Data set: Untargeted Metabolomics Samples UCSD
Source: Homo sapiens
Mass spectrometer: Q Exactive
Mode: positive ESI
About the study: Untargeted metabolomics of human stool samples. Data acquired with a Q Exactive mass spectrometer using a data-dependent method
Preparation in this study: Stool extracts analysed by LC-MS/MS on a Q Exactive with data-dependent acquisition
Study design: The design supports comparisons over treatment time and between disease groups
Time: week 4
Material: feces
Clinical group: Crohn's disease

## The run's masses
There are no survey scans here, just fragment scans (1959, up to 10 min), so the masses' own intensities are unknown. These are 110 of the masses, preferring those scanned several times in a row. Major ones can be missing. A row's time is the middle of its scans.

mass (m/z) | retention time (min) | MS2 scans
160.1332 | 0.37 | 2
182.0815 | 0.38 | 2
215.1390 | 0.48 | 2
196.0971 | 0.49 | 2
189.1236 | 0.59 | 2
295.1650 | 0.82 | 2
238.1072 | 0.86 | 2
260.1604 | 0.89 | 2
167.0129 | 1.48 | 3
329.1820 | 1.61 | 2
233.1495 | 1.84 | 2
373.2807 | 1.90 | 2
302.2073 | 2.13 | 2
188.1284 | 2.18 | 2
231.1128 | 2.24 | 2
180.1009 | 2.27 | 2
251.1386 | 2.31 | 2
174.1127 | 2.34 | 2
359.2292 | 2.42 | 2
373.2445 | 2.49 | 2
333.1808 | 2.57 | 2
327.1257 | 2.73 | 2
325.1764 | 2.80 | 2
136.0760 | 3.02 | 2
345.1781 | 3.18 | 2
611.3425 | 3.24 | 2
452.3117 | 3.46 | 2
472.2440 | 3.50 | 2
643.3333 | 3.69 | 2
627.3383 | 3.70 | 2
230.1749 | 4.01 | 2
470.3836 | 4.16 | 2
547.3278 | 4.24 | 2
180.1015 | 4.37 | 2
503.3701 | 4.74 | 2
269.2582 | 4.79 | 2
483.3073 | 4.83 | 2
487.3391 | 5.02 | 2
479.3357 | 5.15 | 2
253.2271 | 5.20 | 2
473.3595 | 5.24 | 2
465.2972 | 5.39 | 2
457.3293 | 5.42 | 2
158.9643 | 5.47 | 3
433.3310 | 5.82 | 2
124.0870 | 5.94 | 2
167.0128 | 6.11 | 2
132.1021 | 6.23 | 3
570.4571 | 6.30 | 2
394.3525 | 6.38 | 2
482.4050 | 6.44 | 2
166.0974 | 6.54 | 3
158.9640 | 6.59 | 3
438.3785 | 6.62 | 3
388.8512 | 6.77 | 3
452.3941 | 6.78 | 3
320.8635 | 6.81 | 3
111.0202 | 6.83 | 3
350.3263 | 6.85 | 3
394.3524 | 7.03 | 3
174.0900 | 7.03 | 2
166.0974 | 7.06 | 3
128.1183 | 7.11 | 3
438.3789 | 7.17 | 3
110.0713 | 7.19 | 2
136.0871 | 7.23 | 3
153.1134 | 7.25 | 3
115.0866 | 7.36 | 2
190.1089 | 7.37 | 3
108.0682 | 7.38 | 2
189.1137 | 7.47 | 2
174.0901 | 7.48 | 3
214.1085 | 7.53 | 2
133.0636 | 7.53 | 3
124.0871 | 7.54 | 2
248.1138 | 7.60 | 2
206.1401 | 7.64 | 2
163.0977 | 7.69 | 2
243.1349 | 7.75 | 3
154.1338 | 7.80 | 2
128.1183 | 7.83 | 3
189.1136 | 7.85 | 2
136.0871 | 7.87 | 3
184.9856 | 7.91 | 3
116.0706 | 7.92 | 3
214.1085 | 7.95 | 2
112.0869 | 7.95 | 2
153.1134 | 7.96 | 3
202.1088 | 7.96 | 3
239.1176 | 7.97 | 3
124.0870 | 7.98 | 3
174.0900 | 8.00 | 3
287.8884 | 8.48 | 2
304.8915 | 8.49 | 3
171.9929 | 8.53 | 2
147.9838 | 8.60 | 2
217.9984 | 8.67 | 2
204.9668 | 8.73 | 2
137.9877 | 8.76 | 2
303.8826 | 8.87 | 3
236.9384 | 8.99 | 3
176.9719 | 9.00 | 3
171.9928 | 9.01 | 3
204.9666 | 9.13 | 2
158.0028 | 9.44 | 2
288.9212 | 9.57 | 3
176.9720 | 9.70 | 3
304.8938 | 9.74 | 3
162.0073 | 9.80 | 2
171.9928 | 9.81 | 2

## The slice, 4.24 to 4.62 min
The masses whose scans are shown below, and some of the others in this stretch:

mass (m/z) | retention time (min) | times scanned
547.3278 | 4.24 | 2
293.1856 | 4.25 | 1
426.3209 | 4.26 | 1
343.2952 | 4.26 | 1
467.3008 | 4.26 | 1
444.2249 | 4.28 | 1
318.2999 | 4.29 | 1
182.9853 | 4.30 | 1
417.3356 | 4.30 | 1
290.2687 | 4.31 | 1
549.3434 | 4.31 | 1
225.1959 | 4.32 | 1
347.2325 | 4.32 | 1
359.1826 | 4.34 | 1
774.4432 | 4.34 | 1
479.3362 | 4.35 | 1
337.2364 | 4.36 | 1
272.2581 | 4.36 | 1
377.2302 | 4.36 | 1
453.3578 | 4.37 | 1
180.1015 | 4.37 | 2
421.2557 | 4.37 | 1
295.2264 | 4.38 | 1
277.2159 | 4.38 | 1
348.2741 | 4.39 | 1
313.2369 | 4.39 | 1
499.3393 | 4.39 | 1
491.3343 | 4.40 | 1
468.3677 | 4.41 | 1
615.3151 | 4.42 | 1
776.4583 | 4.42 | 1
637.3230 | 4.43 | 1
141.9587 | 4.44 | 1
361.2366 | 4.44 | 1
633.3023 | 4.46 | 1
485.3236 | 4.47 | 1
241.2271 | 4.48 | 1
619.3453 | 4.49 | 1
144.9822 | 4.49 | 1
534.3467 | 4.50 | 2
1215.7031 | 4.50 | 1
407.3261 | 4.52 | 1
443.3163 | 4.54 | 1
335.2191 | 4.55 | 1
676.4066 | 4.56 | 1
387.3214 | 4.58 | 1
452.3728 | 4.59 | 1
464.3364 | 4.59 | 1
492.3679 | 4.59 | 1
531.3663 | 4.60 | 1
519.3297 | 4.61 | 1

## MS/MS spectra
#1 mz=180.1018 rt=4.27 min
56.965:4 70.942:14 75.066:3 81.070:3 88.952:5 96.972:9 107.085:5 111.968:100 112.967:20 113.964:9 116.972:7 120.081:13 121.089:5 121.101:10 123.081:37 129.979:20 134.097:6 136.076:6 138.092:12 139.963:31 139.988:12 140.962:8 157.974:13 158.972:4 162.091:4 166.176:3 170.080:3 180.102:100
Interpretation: Best ion formula, uncertain: C10H14NO2+. May be an in-source fragment. Some main peaks are unassigned, so the spectrum may be mixed.

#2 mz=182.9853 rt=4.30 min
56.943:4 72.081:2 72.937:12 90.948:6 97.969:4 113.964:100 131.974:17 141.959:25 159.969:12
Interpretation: Reads as inorganic or metal-containing ion. Confidence 0.80.

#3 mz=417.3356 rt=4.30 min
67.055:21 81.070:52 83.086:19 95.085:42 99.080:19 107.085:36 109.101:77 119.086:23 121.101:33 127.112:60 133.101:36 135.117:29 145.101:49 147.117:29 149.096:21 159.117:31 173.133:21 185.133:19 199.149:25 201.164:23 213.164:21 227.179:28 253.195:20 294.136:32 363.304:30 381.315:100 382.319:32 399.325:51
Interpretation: Ion formula C27H45O3+; adduct and structure open. Confidence 1.00. Class: Steroids and steroid derivatives.
Assigned peaks: 399.325: C27H43O2+ loss of H2O | 381.315: C27H41O+ loss of 2 H2O | 363.304: C27H39+ loss of 3 H2O | 227.179: C17H23+ loss of C10H22O3 | 213.164: C16H21+ | 201.164: C15H21+ | 199.149: C15H19+ | 185.133: C14H17+ | 173.133: C13H17+ | 159.117: C12H15+ | 149.096: C10H13O+ | 147.117: C11H15+ | 145.101: C11H13+ | 135.117: C10H15+ | 133.101: C10H13+ | 127.112: C8H15O+ | 121.101: C9H13+ | 119.086: C9H11+ | 109.101: C8H13+ | 107.085: C8H11+ | 99.080: C6H11O+ | 95.085: C7H11+ | 83.086: C6H11+ | 81.070: C6H9+ | 67.055: C5H7+

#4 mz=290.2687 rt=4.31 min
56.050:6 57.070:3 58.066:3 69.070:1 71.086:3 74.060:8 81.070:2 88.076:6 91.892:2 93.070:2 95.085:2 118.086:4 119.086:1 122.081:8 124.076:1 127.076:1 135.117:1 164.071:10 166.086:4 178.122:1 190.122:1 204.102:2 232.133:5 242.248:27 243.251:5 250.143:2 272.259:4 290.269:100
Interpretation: Ion formula C16H36NO3+; adduct and structure open. Confidence 0.96.
Possible structures for C16H32O3 [M+NH4]+ (probability): 16-hydroxypalmitic acid, O=C(O)CCCCCCCCCCCCCCCO (0.11) | hydroxyhexadecanoate, CCCCCCCCCCCCCCC(O)C(=O)O (0.05) | other (0.84)
Assigned peaks: 290.269: C16H36NO3+ precursor | 272.259: C16H34NO2+ loss of H2O | 242.248: C15H32NO+ loss of CH4O2 | 135.117: C10H15+ | 127.076: C7H11O2+ | 122.081: C4H12NO3+ loss of C12H24 | 119.086: C9H11+ | 118.086: C5H12NO2+ loss of C11H24O | 95.085: C7H11+ | 93.070: C7H9+ | 88.076: C4H10NO+ | 81.070: C6H9+ | 74.060: C3H8NO+ | 71.086: C5H11+ | 69.070: C5H9+ | 58.066: C3H8N+ | 57.070: C4H9+ | 56.050: C3H6N+

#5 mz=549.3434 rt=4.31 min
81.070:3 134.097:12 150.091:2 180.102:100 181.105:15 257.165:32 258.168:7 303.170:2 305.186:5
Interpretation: Candidate ion formulas, none certain: C32H45N4O4+ 0.23. By mass alone: 134.097 C9H12N+.

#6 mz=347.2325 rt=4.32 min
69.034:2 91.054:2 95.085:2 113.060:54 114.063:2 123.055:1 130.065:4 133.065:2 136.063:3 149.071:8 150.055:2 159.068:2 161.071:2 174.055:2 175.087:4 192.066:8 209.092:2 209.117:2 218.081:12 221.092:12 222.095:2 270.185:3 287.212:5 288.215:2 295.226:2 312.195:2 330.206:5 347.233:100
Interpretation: C20H31N2O3+; most likely C20H30N2O3 as [M+H]+. No structure assigned. Confidence 0.84.
Assigned peaks: 347.233: C20H31N2O3+ precursor | 330.206: C20H28NO3+ loss of NH3 | 287.212: C18H27N2O+ loss of C2H4O2 | 270.185: C18H24NO+ loss of C2H7NO2 | 221.092: C11H13N2O3+ loss of C9H18 | 218.081: C12H12NO3+ loss of C8H19N | 209.092: C10H13N2O3+ loss of C10H18 | 192.066: C10H10NO3+ loss of C10H21N | 175.087: C10H11N2O+ loss of C10H20O2 | 149.071: C8H9N2O+ loss of C12H22O2 | 133.065: C9H9O+ | 130.065: C9H8N+ | 113.060: C6H9O2+

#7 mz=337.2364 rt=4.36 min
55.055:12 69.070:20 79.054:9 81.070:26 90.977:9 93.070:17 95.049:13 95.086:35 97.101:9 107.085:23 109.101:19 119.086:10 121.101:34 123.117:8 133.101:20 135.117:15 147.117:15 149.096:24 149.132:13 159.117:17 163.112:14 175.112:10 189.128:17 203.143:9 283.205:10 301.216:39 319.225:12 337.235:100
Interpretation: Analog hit: FA 18:2;O3 | [M+H-H2O]+ | delta +26.0157 | +C2H2. 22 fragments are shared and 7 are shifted. That gives C20H33O4+. Treat the relationship as a lead only.
Assigned peaks: 337.235: C20H33O4+ precursor | 301.216: C20H29O2+ loss of 2 H2O | 283.205: C20H27O+ loss of 3 H2O | 203.143: C14H19O+ loss of C6H14O3 | 189.128: C13H17O+ loss of C7H16O3 | 175.112: C12H15O+ loss of C8H18O3 | 163.112: C11H15O+ loss of C9H18O3 | 159.117: C12H15+ loss of C8H18O4 | 149.132: C11H17+ loss of C9H16O4 | 149.096: C10H13O+ loss of C10H20O3 | 147.117: C11H15+ loss of C9H18O4 | 135.117: C10H15+ | 133.101: C10H13+ | 123.117: C9H15+ | 121.101: C9H13+ | 119.086: C9H11+ | 109.101: C8H13+ | 107.085: C8H11+ | 97.101: C7H13+ | 95.086: C7H11+ | 95.049: C6H7O+ | 93.070: C7H9+ | 81.070: C6H9+ | 79.054: C6H7+ | 69.070: C5H9+ | 55.055: C4H7+

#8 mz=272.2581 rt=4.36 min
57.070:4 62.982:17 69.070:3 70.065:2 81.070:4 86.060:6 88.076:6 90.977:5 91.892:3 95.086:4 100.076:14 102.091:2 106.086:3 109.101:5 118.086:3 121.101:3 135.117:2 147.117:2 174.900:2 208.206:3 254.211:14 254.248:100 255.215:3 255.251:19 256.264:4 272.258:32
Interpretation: Ion formula C16H34NO2+; adduct and structure open. Confidence 1.00.
Assigned peaks: 272.258: C16H34NO2+ precursor | 254.248: C16H32NO+ loss of H2O | 109.101: C8H13+ | 57.070: C4H9+

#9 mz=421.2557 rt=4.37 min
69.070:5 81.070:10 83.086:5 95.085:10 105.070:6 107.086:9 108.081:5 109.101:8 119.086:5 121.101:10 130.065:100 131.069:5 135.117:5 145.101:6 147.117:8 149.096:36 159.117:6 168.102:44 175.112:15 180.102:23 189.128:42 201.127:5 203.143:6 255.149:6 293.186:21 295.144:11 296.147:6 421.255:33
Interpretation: Ion formula C22H38NaO6+; adduct and structure open. This ion alone may not settle the call. Some main peaks are unassigned, so the spectrum may be mixed.

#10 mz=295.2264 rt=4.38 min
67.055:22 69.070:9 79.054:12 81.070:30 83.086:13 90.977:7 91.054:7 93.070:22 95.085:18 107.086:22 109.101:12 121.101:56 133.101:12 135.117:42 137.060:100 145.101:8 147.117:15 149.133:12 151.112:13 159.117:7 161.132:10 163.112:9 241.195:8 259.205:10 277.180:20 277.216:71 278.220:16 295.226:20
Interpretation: Ion formula C18H31O3+; adduct and structure open. Confidence 1.00.
Assigned peaks: 295.226: C18H31O3+ precursor | 277.216: C18H29O2+ loss of H2O | 259.205: C18H27O+ loss of 2 H2O | 241.195: C18H25+ loss of 3 H2O | 163.112: C11H15O+ loss of C7H16O2 | 161.132: C12H17+ loss of C6H14O3 | 159.117: C12H15+ | 151.112: C10H15O+ loss of C8H16O2 | 149.133: C11H17+ loss of C7H14O3 | 147.117: C11H15+ loss of C7H16O3 | 145.101: C11H13+ | 137.060: C8H9O2+ loss of C10H22O | 135.117: C10H15+ loss of C8H16O3 | 133.101: C10H13+ loss of C8H18O3 | 121.101: C9H13+ loss of C9H18O3 | 109.101: C8H13+ loss of C10H18O3 | 107.086: C8H11+ loss of C10H20O3 | 95.085: C7H11+ | 93.070: C7H9+ | 91.054: C7H7+ | 83.086: C6H11+ | 81.070: C6H9+ | 79.054: C6H7+ | 69.070: C5H9+ | 67.055: C5H7+

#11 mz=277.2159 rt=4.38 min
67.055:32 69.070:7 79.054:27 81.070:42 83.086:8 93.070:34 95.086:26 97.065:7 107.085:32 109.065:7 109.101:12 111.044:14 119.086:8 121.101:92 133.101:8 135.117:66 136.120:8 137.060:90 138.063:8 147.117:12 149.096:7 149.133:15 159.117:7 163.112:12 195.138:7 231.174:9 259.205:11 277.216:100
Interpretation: Ion formula C18H29O2+; adduct and structure open. Confidence 1.00. Class: Fatty Acyls.
Assigned peaks: 277.216: C18H29O2+ precursor | 259.205: C18H27O+ loss of H2O | 231.174: C16H23O+ loss of C2H6O | 195.138: C12H19O2+ loss of C6H10 | 163.112: C11H15O+ loss of C7H14O | 159.117: C12H15+ loss of C6H14O2 | 149.133: C11H17+ loss of C7H12O2 | 149.096: C10H13O+ loss of C8H16O | 147.117: C11H15+ loss of C7H14O2 | 137.060: C8H9O2+ loss of C10H20 | 135.117: C10H15+ loss of C8H14O2 | 133.101: C10H13+ loss of C8H16O2 | 121.101: C9H13+ loss of C9H16O2 | 119.086: C9H11+ loss of C9H18O2 | 111.044: C6H7O2+ loss of C12H22 | 109.101: C8H13+ loss of C10H16O2 | 109.065: C7H9O+ loss of C11H20O | 107.085: C8H11+ loss of C10H18O2 | 97.065: C6H9O+ loss of C12H20O | 95.086: C7H11+ loss of C11H18O2 | 93.070: C7H9+ loss of C11H20O2 | 83.086: C6H11+ loss of C12H18O2 | 81.070: C6H9+ loss of C12H20O2 | 79.054: C6H7+ loss of C12H22O2 | 69.070: C5H9+ | 67.055: C5H7+

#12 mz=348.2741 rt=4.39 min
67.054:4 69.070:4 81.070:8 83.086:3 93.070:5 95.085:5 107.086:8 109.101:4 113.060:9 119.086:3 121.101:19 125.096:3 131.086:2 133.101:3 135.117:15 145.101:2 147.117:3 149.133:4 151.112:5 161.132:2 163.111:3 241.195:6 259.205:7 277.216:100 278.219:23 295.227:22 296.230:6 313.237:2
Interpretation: C18H38NO5+; most likely C18H34O5 as [M+NH4]+. No structure assigned. Confidence 0.97.
Assigned peaks: 295.227: C18H31O3+ loss of 2 H2O + NH3 | 277.216: C18H29O2+ | 259.205: C18H27O+ | 151.112: C10H15O+ | 135.117: C10H15+ | 121.101: C9H13+ | 113.060: C6H9O2+ | 107.086: C8H11+ | 95.085: C7H11+ | 93.070: C7H9+ | 81.070: C6H9+ | 69.070: C5H9+ | 67.054: C5H7+

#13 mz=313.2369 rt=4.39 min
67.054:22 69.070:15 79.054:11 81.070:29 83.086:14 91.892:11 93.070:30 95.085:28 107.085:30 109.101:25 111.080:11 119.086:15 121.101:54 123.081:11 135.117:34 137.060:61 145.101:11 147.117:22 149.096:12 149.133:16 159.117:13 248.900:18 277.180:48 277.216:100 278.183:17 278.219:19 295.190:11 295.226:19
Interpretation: Appears at about the same time as scan 12, and together they fit one molecule, C18H34O5, as [M+NH4]+ there and [M+H-H2O]+ here. That would make the ion C18H33O4+.
Assigned peaks: 295.226: C18H31O3+ loss of H2O | 277.216: C18H29O2+ loss of 2 H2O | 159.117: C12H15+ | 149.133: C11H17+ loss of C7H16O4 | 149.096: C10H13O+ | 147.117: C11H15+ | 145.101: C11H13+ | 135.117: C10H15+ loss of C8H18O4 | 123.081: C8H11O+ loss of C10H22O3 | 121.101: C9H13+ loss of C9H20O4 | 119.086: C9H11+ | 111.080: C7H11O+ | 109.101: C8H13+ | 107.085: C8H11+ | 95.085: C7H11+ | 93.070: C7H9+ | 83.086: C6H11+ | 81.070: C6H9+ | 79.054: C6H7+ | 69.070: C5H9+ | 67.054: C5H7+

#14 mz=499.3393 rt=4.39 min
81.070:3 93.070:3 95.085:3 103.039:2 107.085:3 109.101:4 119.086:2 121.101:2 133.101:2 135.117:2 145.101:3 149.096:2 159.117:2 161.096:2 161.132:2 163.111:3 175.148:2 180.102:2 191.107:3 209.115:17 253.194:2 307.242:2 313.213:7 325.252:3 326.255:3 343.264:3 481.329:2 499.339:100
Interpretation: Best ion formula, uncertain: C29H48NaO5+. Confidence 0.55.
Assigned peaks: 499.339: C29H48NaO5+ precursor | 481.329: C29H46NaO4+ loss of H2O | 343.264: C23H35O2+ loss of C6H13NaO3 | 325.252: C23H33O+ | 313.213: C19H30NaO2+ loss of C10H18O3 | 253.194: C19H25+ | 209.115: C10H18NaO3+ | 191.107: C12H15O2+ | 175.148: C13H19+ | 163.111: C11H15O+ | 161.132: C12H17+ | 161.096: C11H13O+ | 159.117: C12H15+ | 149.096: C10H13O+ | 145.101: C11H13+ | 135.117: C10H15+ | 133.101: C10H13+ | 121.101: C9H13+ | 119.086: C9H11+ | 109.101: C8H13+ | 107.085: C8H11+ | 103.039: C4H7O3+ | 95.085: C7H11+ | 93.070: C7H9+ | 81.070: C6H9+

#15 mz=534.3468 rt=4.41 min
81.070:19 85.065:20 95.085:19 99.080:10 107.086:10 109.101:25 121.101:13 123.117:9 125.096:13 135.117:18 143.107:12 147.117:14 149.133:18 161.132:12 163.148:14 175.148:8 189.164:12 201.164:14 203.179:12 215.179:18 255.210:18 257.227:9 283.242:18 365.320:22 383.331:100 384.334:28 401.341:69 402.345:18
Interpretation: C27H52NO7S+; most likely C27H48O7S as [M+NH4]+. No structure assigned. Confidence 0.85. Class: Steroids and steroid derivatives.
Assigned peaks: 283.242: C21H31+ | 257.227: C19H29+ | 255.210: C19H27+ | 215.179: C16H23+ | 203.179: C15H23+ | 201.164: C15H21+ | 189.164: C14H21+ | 175.148: C13H19+ | 163.148: C12H19+ | 161.132: C12H17+ | 149.133: C11H17+ | 147.117: C11H15+ | 143.107: C8H15O2+ | 135.117: C10H15+ | 125.096: C8H13O+ | 123.117: C9H15+ | 121.101: C9H13+ | 109.101: C8H13+ | 107.086: C8H11+ | 99.080: C6H11O+ | 95.085: C7H11+ | 85.065: C5H9O+ | 81.070: C6H9+

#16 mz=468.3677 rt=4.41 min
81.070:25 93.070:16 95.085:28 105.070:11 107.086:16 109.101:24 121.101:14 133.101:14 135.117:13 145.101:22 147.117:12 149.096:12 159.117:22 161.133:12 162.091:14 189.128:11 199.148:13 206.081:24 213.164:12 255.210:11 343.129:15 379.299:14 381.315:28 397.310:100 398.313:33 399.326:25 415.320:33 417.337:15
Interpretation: Ion formula C27H50NO5+; adduct and structure open. Confidence 1.00. Class: Steroids and steroid derivatives.
Assigned peaks: 415.320: C27H43O3+ loss of 2 H2O + NH3 | 397.310: C27H41O2+ | 379.299: C27H39O+ | 255.210: C19H27+ | 213.164: C16H21+ | 206.081: C11H12NO3+ | 199.148: C15H19+ | 189.128: C13H17O+ | 162.091: C10H12NO+ | 161.133: C12H17+ | 159.117: C12H15+ | 149.096: C10H13O+ | 147.117: C11H15+ | 145.101: C11H13+ | 135.117: C10H15+ | 133.101: C10H13+ | 121.101: C9H13+ | 109.101: C8H13+ | 107.086: C8H11+ | 105.070: C8H9+ | 95.085: C7H11+ | 93.070: C7H9+ | 81.070: C6H9+

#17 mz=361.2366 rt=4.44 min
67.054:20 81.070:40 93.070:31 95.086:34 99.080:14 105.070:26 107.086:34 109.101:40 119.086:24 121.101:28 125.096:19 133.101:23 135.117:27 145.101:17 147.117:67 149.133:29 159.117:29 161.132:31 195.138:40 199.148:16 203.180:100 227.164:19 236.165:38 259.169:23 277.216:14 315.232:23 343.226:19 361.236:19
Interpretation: Ion formula C22H33O4+; adduct and structure open. Confidence 0.99.
Assigned peaks: 361.236: C22H33O4+ precursor | 343.226: C22H31O3+ loss of H2O | 315.232: C21H31O2+ loss of CH2O2 | 277.216: C18H29O2+ loss of C4H4O2 | 259.169: C17H23O2+ loss of C5H10O2 | 227.164: C13H23O3+ loss of C9H10O | 203.180: C15H23+ loss of C7H10O4 | 199.148: C15H19+ loss of C7H14O4 | 195.138: C12H19O2+ loss of C10H14O2 | 161.132: C12H17+ | 159.117: C12H15+ | 149.133: C11H17+ | 147.117: C11H15+ | 145.101: C11H13+ | 135.117: C10H15+ | 133.101: C10H13+ | 125.096: C8H13O+ | 121.101: C9H13+ | 119.086: C9H11+ | 109.101: C8H13+ | 107.086: C8H11+ | 105.070: C8H9+ | 99.080: C6H11O+ | 95.086: C7H11+ | 93.070: C7H9+ | 81.070: C6H9+ | 67.054: C5H7+

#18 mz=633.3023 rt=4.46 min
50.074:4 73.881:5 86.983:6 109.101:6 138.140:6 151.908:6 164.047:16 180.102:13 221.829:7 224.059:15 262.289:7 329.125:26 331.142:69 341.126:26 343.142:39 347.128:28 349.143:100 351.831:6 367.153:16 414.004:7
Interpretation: Candidate ion formulas, none certain: C27H50N2NaO11S+ 0.16. By mass alone: 109.101 C8H13+.

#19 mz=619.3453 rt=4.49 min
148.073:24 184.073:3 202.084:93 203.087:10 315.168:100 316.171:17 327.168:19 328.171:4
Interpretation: Likely Stercobilinogen, CCC1C(=O)NC(Cc2[nH]c(Cc3[nH]c(CC4NC(=O)C(C)C4CC)c(C)c3CCC(=O)O)c(CCC(=O)O)c2C)C1C (C33H48N4O6, [M+Na]+). Confidence 0.77.
Possible structures for C33H48N4O6 [M+Na]+ (probability): Stercobilinogen, CCC1C(=O)NC(Cc2[nH]c(Cc3[nH]c(CC4NC(=O)C(C)C4CC)c(C)c3CCC(=O)O)c(CCC(=O)O)c2C)C1C (0.77) | other (0.23)
Assigned peaks: 315.168: C16H24N2NaO3+ | 202.084: C10H13NNaO2+ | 148.073: C7H11NNaO+

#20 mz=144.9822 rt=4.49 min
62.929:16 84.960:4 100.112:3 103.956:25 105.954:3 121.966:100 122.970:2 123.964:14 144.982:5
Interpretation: Reads as inorganic or metal-containing ion. Confidence 0.80.

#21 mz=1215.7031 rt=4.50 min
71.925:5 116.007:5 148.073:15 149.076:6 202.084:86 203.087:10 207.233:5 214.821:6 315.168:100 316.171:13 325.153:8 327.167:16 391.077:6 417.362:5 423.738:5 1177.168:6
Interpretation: Elutes with scan 19, and the two masses fit one molecule, C33H48N4O6, as [M+Na]+ there and [2M+Na]+ here. So this ion is probably C66H96N8NaO12+.
Assigned peaks: 148.073: C7H11NNaO+

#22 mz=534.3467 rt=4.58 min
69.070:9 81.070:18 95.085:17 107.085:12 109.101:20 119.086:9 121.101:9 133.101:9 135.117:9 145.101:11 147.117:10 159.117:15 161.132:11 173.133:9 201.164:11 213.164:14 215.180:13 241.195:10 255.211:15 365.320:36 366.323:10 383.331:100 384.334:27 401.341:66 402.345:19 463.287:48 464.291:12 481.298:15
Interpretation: Best ion formula, uncertain: C27H52NO7S+.

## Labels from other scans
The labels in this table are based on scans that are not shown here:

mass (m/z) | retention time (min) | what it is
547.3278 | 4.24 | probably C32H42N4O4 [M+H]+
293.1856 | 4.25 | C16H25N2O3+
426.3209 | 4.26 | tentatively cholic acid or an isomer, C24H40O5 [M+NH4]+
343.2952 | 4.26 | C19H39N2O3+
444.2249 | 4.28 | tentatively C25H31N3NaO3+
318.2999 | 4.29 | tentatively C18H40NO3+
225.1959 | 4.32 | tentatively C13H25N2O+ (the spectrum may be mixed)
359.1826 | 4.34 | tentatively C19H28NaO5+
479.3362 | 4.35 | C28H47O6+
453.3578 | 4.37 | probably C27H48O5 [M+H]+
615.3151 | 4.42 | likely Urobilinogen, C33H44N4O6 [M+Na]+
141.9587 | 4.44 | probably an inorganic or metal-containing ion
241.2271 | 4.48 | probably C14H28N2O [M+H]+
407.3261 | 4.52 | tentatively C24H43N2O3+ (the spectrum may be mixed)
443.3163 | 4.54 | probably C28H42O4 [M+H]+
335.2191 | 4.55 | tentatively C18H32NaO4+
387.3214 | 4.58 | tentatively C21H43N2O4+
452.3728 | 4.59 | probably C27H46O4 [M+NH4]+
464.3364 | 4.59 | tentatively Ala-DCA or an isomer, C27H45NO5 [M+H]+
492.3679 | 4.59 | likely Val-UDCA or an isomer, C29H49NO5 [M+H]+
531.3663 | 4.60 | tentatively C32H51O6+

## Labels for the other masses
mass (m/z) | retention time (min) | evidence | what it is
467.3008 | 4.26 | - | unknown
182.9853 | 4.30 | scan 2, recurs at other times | probably an inorganic or metal-containing ion (perhaps background, or a peak's tail)
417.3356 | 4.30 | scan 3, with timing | probably [M+H-2H2O]+ of the molecule that gives 453.3578 (C27H48O5)
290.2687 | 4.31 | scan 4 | C16H36NO3+
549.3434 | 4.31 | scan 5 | unknown
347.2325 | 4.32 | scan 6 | probably C20H30N2O3 [M+H]+
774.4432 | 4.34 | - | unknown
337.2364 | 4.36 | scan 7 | C20H33O4+
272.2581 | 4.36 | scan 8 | C16H34NO2+
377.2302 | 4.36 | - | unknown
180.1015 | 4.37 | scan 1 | tentatively C10H14NO2+ (the spectrum may be mixed)
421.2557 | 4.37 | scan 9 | probably C22H38NaO6+ (the spectrum may be mixed)
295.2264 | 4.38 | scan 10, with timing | probably [M+H-2H2O]+ of the molecule that gives 348.2741 (C18H34O5)
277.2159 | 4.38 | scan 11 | C18H29O2+
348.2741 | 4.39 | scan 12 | probably C18H34O5 [M+NH4]+
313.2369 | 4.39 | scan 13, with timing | probably [M+H-H2O]+ of the molecule that gives 348.2741 (C18H34O5)
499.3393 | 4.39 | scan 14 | tentatively C29H48NaO5+
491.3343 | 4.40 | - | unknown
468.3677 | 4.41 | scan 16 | C27H50NO5+
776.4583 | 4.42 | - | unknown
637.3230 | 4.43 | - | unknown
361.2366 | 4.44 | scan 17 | C22H33O4+
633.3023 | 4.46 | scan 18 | unknown
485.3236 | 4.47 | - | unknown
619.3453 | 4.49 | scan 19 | likely Stercobilinogen, C33H48N4O6 [M+Na]+
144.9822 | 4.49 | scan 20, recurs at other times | probably an inorganic or metal-containing ion (perhaps background, or a peak's tail)
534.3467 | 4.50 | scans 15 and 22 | probably C27H48O7S [M+NH4]+
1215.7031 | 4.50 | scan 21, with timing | probably [2M+Na]+ of the molecule that gives 619.3453 (likely Stercobilinogen)
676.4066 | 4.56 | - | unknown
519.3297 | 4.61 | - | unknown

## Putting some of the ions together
- At 4.37 min, 2 masses probably come from one molecule, C27H48O5: 453.3578 [M+H]+ and 417.3356 [M+H-2H2O]+.
- At 4.39 min, 3 masses probably come from one molecule, C18H34O5: 348.2741 [M+NH4]+, 313.2369 [M+H-H2O]+ and 295.2264 [M+H-2H2O]+.
- At 4.49 min, 2 masses probably come from one molecule, likely Stercobilinogen (C33H48N4O6): 619.3453 [M+Na]+ and 1215.7031 [2M+Na]+.